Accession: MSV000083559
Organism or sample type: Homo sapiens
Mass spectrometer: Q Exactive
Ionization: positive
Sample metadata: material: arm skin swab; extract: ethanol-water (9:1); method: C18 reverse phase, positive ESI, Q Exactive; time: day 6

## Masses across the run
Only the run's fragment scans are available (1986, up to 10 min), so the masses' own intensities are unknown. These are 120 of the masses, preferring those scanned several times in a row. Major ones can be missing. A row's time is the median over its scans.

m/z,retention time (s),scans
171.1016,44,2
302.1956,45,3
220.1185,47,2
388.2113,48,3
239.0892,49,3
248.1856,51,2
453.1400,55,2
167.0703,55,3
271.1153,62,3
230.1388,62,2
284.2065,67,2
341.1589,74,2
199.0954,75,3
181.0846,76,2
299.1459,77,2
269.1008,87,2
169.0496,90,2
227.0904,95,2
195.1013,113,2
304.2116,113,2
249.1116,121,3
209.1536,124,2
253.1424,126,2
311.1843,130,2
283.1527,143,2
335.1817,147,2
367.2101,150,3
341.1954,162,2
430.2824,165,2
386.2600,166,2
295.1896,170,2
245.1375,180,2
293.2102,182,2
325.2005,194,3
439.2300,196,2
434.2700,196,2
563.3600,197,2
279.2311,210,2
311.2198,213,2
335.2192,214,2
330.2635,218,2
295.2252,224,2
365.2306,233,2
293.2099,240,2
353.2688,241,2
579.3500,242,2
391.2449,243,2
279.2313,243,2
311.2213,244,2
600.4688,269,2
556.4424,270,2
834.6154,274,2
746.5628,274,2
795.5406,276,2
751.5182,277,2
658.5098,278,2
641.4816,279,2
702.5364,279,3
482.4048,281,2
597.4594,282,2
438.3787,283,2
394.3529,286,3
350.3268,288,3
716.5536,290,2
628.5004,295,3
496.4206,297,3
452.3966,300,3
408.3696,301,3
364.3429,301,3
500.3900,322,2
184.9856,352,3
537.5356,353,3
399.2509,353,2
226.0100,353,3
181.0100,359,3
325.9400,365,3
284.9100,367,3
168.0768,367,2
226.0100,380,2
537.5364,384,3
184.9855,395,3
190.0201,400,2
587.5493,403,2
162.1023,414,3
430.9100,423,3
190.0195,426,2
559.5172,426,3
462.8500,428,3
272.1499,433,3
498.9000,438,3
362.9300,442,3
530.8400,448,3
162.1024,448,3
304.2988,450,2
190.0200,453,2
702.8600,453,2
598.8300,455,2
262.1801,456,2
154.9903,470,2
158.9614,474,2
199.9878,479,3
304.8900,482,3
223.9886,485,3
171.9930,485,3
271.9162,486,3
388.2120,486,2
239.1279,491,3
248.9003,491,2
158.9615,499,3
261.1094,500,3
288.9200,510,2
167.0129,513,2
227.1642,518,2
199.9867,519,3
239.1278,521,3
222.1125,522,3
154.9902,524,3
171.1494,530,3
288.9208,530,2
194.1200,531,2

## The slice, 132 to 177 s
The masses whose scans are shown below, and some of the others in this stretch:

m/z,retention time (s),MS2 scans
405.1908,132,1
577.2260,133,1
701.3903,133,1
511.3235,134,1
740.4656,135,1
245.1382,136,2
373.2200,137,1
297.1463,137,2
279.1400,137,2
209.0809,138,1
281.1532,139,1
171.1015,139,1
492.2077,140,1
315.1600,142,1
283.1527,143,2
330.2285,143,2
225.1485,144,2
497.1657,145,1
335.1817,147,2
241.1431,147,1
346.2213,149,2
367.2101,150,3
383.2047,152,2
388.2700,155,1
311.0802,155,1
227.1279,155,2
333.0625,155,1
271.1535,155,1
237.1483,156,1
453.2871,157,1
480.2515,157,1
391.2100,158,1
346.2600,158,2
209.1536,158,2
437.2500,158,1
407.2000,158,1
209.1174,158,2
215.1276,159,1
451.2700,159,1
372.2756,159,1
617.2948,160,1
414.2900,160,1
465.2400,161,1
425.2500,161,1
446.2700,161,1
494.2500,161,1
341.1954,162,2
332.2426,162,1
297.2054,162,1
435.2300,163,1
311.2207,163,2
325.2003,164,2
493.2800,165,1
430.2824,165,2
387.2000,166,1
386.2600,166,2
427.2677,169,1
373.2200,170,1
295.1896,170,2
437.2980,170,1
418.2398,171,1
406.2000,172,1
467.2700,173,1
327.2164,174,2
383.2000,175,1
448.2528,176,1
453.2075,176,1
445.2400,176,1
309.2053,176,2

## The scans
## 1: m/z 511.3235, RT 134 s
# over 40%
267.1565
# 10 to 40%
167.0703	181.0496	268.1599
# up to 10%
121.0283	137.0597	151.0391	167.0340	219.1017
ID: The ion is C26H48NaO8+. Confidence 0.98.
Peaks: 121.0283: C7H5O2+; 137.0597: C8H9O2+; 151.0391: C8H7O3+; 167.0340: C8H7O4+; 167.0703: C9H11O3+; 181.0496: C9H9O4+; 219.1017: C13H15O3+; 267.1565: C13H24NaO4+

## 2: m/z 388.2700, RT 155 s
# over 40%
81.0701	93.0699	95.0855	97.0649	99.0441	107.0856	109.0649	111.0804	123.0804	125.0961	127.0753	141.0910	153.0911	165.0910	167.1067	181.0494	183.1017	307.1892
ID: Tentative composition C20H38NO6+. Another ion of the same compound would help confirm this. Confidence 0.53.
Peaks: 81.0701: C6H9+; 93.0699: C7H9+; 95.0855: C7H11+; 97.0649: C6H9O+; 99.0441: C5H7O2+; 107.0856: C8H11+; 109.0649: C7H9O+; 111.0804: C7H11O+; 127.0753: C7H11O2+; 141.0910: C8H13O2+; 153.0911: C9H13O2+; 165.0910: C10H13O2+; 167.1067: C10H15O2+; 181.0494: C9H9O4+; 183.1017: C10H15O3+; 307.1892: C18H27O4+

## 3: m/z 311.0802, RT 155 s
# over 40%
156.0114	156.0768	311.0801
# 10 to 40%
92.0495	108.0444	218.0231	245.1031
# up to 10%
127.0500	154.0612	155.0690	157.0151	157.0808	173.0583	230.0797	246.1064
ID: Level 2: Sulfadimethoxine | C12H14N4O4S | [M+H]+ | COc1cc(NS(=O)(=O)c2ccc(N)cc2)nc(OC)n1 Alternative with the same formula: Sulfadoxine (COc1ncnc(NS(=O)(=O)c2ccc(N)cc2)c1OC). Class: Benzene and substituted derivatives.
Peaks: 92.0495: C6H6N+; 108.0444: C6H6NO+; 127.0500: C5H7N2O2+ loss of C7H8N2O2S; 154.0612: C6H8N3O2+ loss of C6H7NO2S; 156.0114: C6H6NO2S+ loss of C6H9N3O2; 156.0768: C6H10N3O2+ loss of C6H5NO2S; 218.0231: C6H8N3O4S+ loss of C6H7N; 245.1031: C12H13N4O2+ loss of H2O2S; 311.0801: C12H15N4O4S+ precursor

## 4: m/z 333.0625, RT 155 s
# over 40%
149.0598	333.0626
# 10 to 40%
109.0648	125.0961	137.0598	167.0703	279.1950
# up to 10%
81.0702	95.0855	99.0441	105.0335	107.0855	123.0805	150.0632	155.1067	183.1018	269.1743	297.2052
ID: Comes out with scan 3, and together they fit one molecule, C12H14N4O4S, as [M+H]+ there and [M+Na]+ here. Tentatively Sulfadimethoxine, COc1cc(NS(=O)(=O)c2ccc(N)cc2)nc(OC)n1 or a related isomer (C12H14N4O4S, [M+Na]+). Another ion of the same compound would help confirm this. Confidence 0.68.
Peaks: 81.0702: C6H9+; 95.0855: C7H11+; 99.0441: C5H7O2+; 105.0335: C7H5O+; 107.0855: C8H11+; 109.0648: C7H9O+; 137.0598: C8H9O2+ loss of C4H5N4NaO2S; 149.0598: C9H9O2+ loss of C3H5N4NaO2S; 167.0703: C9H11O3+ loss of C3H3N4NaOS; 183.1018: C11H14NNa+•; 333.0626: C12H14N4NaO4S+ precursor

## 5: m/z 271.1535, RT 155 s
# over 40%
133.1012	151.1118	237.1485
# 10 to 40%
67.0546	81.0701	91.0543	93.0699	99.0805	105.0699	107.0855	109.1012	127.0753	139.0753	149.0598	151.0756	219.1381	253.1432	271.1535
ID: Tentative composition C14H23O5+. A better scan would help confirm this. Confidence 0.71.
Peaks: 67.0546: C5H7+; 81.0701: C6H9+ loss of C8H14O5; 91.0543: C7H7+ loss of C7H16O5; 93.0699: C7H9+ loss of C7H14O5; 99.0805: C6H11O+ loss of C8H12O4; 105.0699: C8H9+ loss of C6H14O5; 107.0855: C8H11+ loss of C6H12O5; 109.1012: C8H13+ loss of C6H10O5; 127.0753: C7H11O2+ loss of C7H12O3; 133.1012: C10H13+ loss of C4H10O5; 139.0753: C8H11O2+ loss of C6H12O3; 149.0598: C9H9O2+; 151.0756: C9H11O2+ loss of C5H12O3; 151.1118: C10H15O+ loss of C4H8O4; 253.1432: C14H21O4+ loss of H2O; 271.1535: C14H23O5+ precursor

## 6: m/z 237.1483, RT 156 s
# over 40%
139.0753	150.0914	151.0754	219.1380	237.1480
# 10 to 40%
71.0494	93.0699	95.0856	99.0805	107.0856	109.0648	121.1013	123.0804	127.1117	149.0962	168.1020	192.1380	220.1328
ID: C14H21O3+; most likely C14H20O3 as [M+H]+. No structure assigned. Confidence 0.86.
Peaks: 71.0494: C4H7O+ loss of C10H14O2; 93.0699: C7H9+ loss of C7H12O3; 95.0856: C7H11+ loss of C7H10O3; 99.0805: C6H11O+ loss of C8H10O2; 107.0856: C8H11+ loss of C6H10O3; 109.0648: C7H9O+ loss of C7H12O2; 121.1013: C9H13+ loss of C5H8O3; 127.1117: C8H15O+ loss of C6H6O2; 139.0753: C8H11O2+ loss of C6H10O; 149.0962: C10H13O+ loss of C4H8O2; 151.0754: C9H11O2+ loss of C5H10O; 219.1380: C14H19O2+ loss of H2O; 237.1480: C14H21O3+ precursor

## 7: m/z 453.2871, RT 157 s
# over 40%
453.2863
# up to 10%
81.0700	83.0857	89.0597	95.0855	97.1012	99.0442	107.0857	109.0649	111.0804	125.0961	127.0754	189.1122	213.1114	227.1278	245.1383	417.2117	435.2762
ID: Tentative composition C25H41O7+. A better scan would help confirm this. Confidence 0.76.
Peaks: 81.0700: C6H9+; 83.0857: C6H11+; 95.0855: C7H11+; 97.1012: C7H13+; 99.0442: C5H7O2+; 107.0857: C8H11+; 109.0649: C7H9O+; 111.0804: C7H11O+; 127.0754: C7H11O2+; 189.1122: C9H17O4+; 213.1114: C11H17O4+; 227.1278: C12H19O4+; 245.1383: C12H21O5+; 435.2762: C25H39O6+ loss of H2O; 453.2863: C25H41O7+ precursor

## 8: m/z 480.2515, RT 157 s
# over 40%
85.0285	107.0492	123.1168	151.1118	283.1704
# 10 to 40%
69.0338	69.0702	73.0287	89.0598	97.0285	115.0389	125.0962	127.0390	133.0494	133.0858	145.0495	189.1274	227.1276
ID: Small ions: 123.1168 C9H15+, 115.0389 C5H7O3+, 89.0598 C4H9O2+, 85.0285 C4H5O2+, 73.0287 C3H5O2+, 69.0702 C5H9+. Commonly read as 89.0598 (polyethylene glycol unit), though other structures fit. Formula candidates: C25H39NO6P+, score 0.21. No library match.

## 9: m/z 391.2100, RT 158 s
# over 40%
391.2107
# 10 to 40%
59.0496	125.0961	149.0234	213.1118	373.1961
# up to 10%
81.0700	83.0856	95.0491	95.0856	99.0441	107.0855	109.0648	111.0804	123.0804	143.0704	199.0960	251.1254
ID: C22H31O6+; most likely C22H30O6 as [M+H]+. No structure assigned. A better scan would help confirm this. Confidence 0.73.
Peaks: 59.0496: C3H7O+; 81.0700: C6H9+; 83.0856: C6H11+; 95.0491: C6H7O+; 95.0856: C7H11+; 99.0441: C5H7O2+; 107.0855: C8H11+; 109.0648: C7H9O+; 111.0804: C7H11O+; 143.0704: C7H11O3+; 149.0234: C8H5O3+; 199.0960: C10H15O4+ loss of C12H16O2; 213.1118: C11H17O4+ loss of C11H14O2; 391.2107: C22H31O6+ precursor

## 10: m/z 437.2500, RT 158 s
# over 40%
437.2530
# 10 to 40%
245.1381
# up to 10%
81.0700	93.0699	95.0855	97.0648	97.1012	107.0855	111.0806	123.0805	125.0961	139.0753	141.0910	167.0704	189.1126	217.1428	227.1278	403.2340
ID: Small ions: 107.0855 C8H11+, 97.1012 C7H13+, 95.0855 C7H11+, 93.0699 C7H9+, 81.0700 C6H9+. Formula candidates: C19H37N2O9+, score 0.12; C22H38NaO7+, score 0.12. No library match.

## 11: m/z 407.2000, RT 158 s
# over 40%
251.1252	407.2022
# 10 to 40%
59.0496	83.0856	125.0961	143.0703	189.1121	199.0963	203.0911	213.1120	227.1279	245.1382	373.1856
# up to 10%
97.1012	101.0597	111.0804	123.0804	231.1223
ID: Small ions: 97.1012 C7H13+, 83.0856 C6H11+, 59.0496 C3H7O+. Formula candidates: C17H31N2O9+, score 0.21. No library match.

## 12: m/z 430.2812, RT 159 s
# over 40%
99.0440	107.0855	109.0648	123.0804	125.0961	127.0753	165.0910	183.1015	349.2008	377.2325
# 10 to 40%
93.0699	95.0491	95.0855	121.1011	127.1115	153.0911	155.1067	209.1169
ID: C22H40NO7+; most likely C22H36O7 as [M+NH4]+. No structure assigned. A better scan would help confirm this. Confidence 0.84.
Peaks: 93.0699: C7H9+; 95.0491: C6H7O+; 95.0855: C7H11+; 99.0440: C5H7O2+; 107.0855: C8H11+; 109.0648: C7H9O+; 121.1011: C9H13+; 127.0753: C7H11O2+; 127.1115: C8H15O+; 153.0911: C9H13O2+; 155.1067: C9H15O2+; 165.0910: C10H13O2+; 183.1015: C10H15O3+; 209.1169: C12H17O3+; 349.2008: C20H29O5+; 377.2325: C22H33O5+ loss of 2 H2O + NH3

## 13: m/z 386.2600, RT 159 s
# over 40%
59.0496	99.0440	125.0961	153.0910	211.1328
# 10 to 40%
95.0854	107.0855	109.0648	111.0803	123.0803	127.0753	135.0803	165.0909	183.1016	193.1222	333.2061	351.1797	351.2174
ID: Small ions: 107.0855 C8H11+, 95.0854 C7H11+, 59.0496 C3H7O+. No confident formula. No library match.

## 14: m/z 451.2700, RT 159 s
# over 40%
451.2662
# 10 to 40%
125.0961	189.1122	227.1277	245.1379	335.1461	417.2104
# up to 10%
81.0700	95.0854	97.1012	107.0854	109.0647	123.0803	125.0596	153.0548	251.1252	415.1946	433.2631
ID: Tentative composition C25H39O7+. A better scan would help confirm this. Confidence 0.77.
Peaks: 81.0700: C6H9+; 95.0854: C7H11+; 97.1012: C7H13+; 107.0854: C8H11+; 109.0647: C7H9O+; 125.0596: C7H9O2+; 153.0548: C8H9O3+; 189.1122: C9H17O4+; 227.1277: C12H19O4+; 245.1379: C12H21O5+; 451.2662: C25H39O7+ precursor

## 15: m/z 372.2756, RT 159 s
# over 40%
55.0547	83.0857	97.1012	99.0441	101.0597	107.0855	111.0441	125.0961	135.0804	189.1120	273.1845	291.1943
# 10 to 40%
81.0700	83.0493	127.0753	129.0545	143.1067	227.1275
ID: C20H38NO5+; most likely C20H34O5 as [M+NH4]+. No structure assigned. A better scan would help confirm this. Confidence 0.77.
Peaks: 55.0547: C4H7+; 81.0700: C6H9+; 83.0493: C5H7O+; 83.0857: C6H11+; 97.1012: C7H13+; 99.0441: C5H7O2+; 101.0597: C5H9O2+; 107.0855: C8H11+; 111.0441: C6H7O2+; 127.0753: C7H11O2+; 129.0545: C6H9O3+; 135.0804: C9H11O+; 143.1067: C8H15O2+; 189.1120: C9H17O4+ loss of C11H21NO; 227.1275: C12H19O4+ loss of C8H19NO; 273.1845: C18H25O2+; 291.1943: C18H27O3+

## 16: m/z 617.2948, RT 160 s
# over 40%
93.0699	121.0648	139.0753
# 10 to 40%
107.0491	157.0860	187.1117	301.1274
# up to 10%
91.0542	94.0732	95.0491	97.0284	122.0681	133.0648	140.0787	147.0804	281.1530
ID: Tentative composition C33H45O11+. Confidence 0.79.
Peaks: 91.0542: C7H7+; 93.0699: C7H9+; 97.0284: C5H5O2+; 107.0491: C7H7O+; 121.0648: C8H9O+; 133.0648: C9H9O+; 139.0753: C8H11O2+; 147.0804: C10H11O+; 157.0860: C8H13O3+; 187.1117: C13H15O+; 281.1530: C19H21O2+; 301.1274: C14H21O7+

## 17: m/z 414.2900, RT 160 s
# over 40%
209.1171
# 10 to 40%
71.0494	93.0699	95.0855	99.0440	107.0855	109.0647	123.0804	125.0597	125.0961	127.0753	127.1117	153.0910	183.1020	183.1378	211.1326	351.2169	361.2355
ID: Small ions: 107.0855 C8H11+, 95.0855 C7H11+, 93.0699 C7H9+. No confident formula. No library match.

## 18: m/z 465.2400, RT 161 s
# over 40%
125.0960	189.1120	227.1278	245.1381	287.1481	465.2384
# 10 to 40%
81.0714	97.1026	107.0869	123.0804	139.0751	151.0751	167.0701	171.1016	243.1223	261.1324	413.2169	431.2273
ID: No confident formula. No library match.

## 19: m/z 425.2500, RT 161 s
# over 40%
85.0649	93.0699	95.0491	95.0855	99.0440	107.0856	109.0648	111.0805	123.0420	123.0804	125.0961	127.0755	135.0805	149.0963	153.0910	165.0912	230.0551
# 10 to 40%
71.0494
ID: Small ions: 107.0856 C8H11+, 95.0855 C7H11+, 93.0699 C7H9+. No confident formula. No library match.

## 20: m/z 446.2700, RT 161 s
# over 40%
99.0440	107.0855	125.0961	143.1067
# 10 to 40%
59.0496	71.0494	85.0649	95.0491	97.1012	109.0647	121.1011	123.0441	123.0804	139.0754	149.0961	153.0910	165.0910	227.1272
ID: Small ions: 121.1011 C9H13+, 107.0855 C8H11+, 97.1012 C7H13+, 59.0496 C3H7O+. Formula candidates: C29H36NO3+, score 0.28. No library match.

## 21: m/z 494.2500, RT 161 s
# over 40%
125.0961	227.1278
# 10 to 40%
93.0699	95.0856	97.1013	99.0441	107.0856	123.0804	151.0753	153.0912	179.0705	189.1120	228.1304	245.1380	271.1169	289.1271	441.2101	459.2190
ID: Small ions: 107.0856 C8H11+, 97.1013 C7H13+, 95.0856 C7H11+, 93.0699 C7H9+. Formula candidates: C24H36N3O8+, score 0.15. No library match.

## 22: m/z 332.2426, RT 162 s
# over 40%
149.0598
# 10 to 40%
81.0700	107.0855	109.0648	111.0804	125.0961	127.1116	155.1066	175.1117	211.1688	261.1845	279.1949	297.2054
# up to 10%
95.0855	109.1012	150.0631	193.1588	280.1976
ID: C17H34NO5+; most likely C17H30O5 as [M+NH4]+. No structure assigned. Confidence 0.79.
Peaks: 81.0700: C6H9+; 95.0855: C7H11+; 107.0855: C8H11+; 109.0648: C7H9O+; 109.1012: C8H13+; 111.0804: C7H11O+; 127.1116: C8H15O+; 149.0598: C9H9O2+; 155.1066: C9H15O2+ loss of C8H19NO3; 175.1117: C12H15O+; 211.1688: C13H23O2+ loss of C4H11NO3; 261.1845: C17H25O2+; 279.1949: C17H27O3+ loss of 2 H2O + NH3; 297.2054: C17H29O4+ loss of H2O + NH3

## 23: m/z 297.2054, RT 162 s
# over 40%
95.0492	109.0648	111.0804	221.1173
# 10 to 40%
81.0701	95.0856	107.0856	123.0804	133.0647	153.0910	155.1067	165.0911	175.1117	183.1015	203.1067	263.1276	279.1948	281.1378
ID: Elutes with scan 22, and together they fit one molecule, C17H30O5, as [M+NH4]+ there and [M+H-H2O]+ here. That would make the ion C17H29O4+.
Peaks: 81.0701: C6H9+; 95.0492: C6H7O+; 95.0856: C7H11+; 107.0856: C8H11+ loss of C9H18O4; 109.0648: C7H9O+ loss of C10H20O3; 111.0804: C7H11O+ loss of C10H18O3; 133.0647: C9H9O+; 153.0910: C9H13O2+ loss of C8H16O2; 155.1067: C9H15O2+ loss of C8H14O2; 165.0911: C10H13O2+ loss of C7H16O2; 183.1015: C10H15O3+ loss of C7H14O; 279.1948: C17H27O3+ loss of H2O

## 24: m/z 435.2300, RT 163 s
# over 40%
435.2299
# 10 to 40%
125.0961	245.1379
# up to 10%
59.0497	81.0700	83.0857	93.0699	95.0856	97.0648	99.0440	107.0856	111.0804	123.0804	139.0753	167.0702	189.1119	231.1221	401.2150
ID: Tentative composition C26H36KO3+. Another ion of the same compound would help confirm this. Confidence 0.79.
Peaks: 59.0497: C3H7O+; 81.0700: C6H9+; 83.0857: C6H11+; 93.0699: C7H9+; 95.0856: C7H11+; 97.0648: C6H9O+; 99.0440: C5H7O2+; 107.0856: C8H11+; 111.0804: C7H11O+; 139.0753: C8H11O2+; 167.0702: C9H11O3+; 435.2299: C26H36KO3+ precursor

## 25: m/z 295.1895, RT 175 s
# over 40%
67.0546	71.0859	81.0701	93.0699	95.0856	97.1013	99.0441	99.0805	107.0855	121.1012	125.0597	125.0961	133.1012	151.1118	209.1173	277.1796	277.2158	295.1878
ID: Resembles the [M+H-H2O]+ spectrum of FA 18:3;O2 (m/z 293.2111); the precursor differs by +O -CH2. Ion formula C17H27O4+. The scaffold is a hypothesis.
Peaks: 67.0546: C5H7+; 81.0701: C6H9+; 93.0699: C7H9+; 95.0856: C7H11+; 97.1013: C7H13+ loss of C10H14O4; 99.0441: C5H7O2+ loss of C12H20O2; 99.0805: C6H11O+ loss of C11H16O3; 107.0855: C8H11+ loss of C9H16O4; 121.1012: C9H13+ loss of C8H14O4; 125.0597: C7H9O2+ loss of C10H18O2; 133.1012: C10H13+ loss of C7H14O4; 151.1118: C10H15O+ loss of C7H12O3; 277.1796: C17H25O3+ loss of H2O; 295.1878: C17H27O4+ precursor

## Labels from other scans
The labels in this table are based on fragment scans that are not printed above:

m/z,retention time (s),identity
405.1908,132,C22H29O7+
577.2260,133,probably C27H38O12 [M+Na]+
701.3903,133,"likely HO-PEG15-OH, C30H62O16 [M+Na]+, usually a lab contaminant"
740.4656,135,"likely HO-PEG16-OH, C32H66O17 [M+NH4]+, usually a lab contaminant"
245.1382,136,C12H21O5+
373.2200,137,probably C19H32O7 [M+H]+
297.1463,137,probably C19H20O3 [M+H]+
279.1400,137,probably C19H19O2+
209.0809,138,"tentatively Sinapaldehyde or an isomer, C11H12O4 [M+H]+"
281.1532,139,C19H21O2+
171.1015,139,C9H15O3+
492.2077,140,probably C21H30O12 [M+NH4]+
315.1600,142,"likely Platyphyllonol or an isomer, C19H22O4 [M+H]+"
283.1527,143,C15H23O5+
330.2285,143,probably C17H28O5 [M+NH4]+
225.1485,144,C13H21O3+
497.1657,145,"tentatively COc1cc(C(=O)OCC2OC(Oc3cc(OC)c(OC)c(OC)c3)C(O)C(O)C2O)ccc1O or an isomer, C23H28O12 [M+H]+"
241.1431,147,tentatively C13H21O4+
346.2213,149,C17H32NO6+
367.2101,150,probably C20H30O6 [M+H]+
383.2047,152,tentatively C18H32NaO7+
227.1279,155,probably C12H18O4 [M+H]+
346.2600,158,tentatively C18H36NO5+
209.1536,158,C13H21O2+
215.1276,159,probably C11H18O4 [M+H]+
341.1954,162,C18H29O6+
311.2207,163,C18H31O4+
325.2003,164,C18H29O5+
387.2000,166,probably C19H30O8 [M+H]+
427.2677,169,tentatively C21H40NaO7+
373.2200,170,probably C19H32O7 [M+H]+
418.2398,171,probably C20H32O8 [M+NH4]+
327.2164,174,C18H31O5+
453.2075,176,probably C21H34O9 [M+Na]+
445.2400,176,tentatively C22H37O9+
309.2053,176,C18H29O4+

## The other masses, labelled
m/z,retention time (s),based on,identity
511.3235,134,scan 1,C26H48NaO8+
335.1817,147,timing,probably [M+Na]+ of the molecule that gives 330.2285 (C17H28O5)
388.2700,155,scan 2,tentatively C20H38NO6+
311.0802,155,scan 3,"putatively Sulfadimethoxine or an isomer, C12H14N4O4S [M+H]+, often an added standard"
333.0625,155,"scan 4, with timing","probably [M+Na]+ of the molecule that gives 311.0802 (putatively Sulfadimethoxine or an isomer), often an added standard"
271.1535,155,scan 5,tentatively C14H23O5+
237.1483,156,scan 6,probably C14H20O3 [M+H]+
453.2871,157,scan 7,tentatively C25H41O7+
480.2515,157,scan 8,no label
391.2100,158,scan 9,probably C22H30O6 [M+H]+
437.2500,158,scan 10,no label
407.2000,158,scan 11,no label
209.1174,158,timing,probably [M+H-H2O]+ of the molecule that gives 227.1279 (C12H18O4)
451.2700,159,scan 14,tentatively C25H39O7+
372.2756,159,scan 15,probably C20H34O5 [M+NH4]+
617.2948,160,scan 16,tentatively C33H45O11+
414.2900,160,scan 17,no label
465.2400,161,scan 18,no label
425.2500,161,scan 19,no label
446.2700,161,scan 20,no label
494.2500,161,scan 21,no label
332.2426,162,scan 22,probably C17H30O5 [M+NH4]+
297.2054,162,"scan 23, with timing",probably [M+H-H2O]+ of the molecule that gives 332.2426 (C17H30O5)
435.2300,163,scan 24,tentatively C26H36KO3+
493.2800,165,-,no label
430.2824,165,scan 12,probably C22H36O7 [M+NH4]+
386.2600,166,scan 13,no label
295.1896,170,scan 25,C17H27O4+
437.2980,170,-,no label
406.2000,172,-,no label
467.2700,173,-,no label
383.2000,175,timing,probably [M+H-H2O]+ of the molecule that gives 418.2398 (C20H32O8)
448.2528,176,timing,probably [M+NH4]+ of the molecule that gives 453.2075 (C21H34O9)

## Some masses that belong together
- At 143 s, 2 masses probably come from one molecule, C17H28O5: 330.2285 [M+NH4]+ and 335.1817 [M+Na]+.
- At 155 s, 2 masses probably come from one molecule, putatively Sulfadimethoxine or an isomer (C12H14N4O4S), often an added standard: 311.0802 [M+H]+ and 333.0625 [M+Na]+.
- At 155 s, 2 masses probably come from one molecule, C12H18O4: 227.1279 [M+H]+ and 209.1174 [M+H-H2O]+.
- At 162 s, 2 masses probably come from one molecule, C17H30O5: 332.2426 [M+NH4]+ and 297.2054 [M+H-H2O]+.
- At 171 s, 2 masses probably come from one molecule, C20H32O8: 418.2398 [M+NH4]+ and 383.2000 [M+H-H2O]+.
- At 176 s, 2 masses probably come from one molecule, C21H34O9: 453.2075 [M+Na]+ and 448.2528 [M+NH4]+.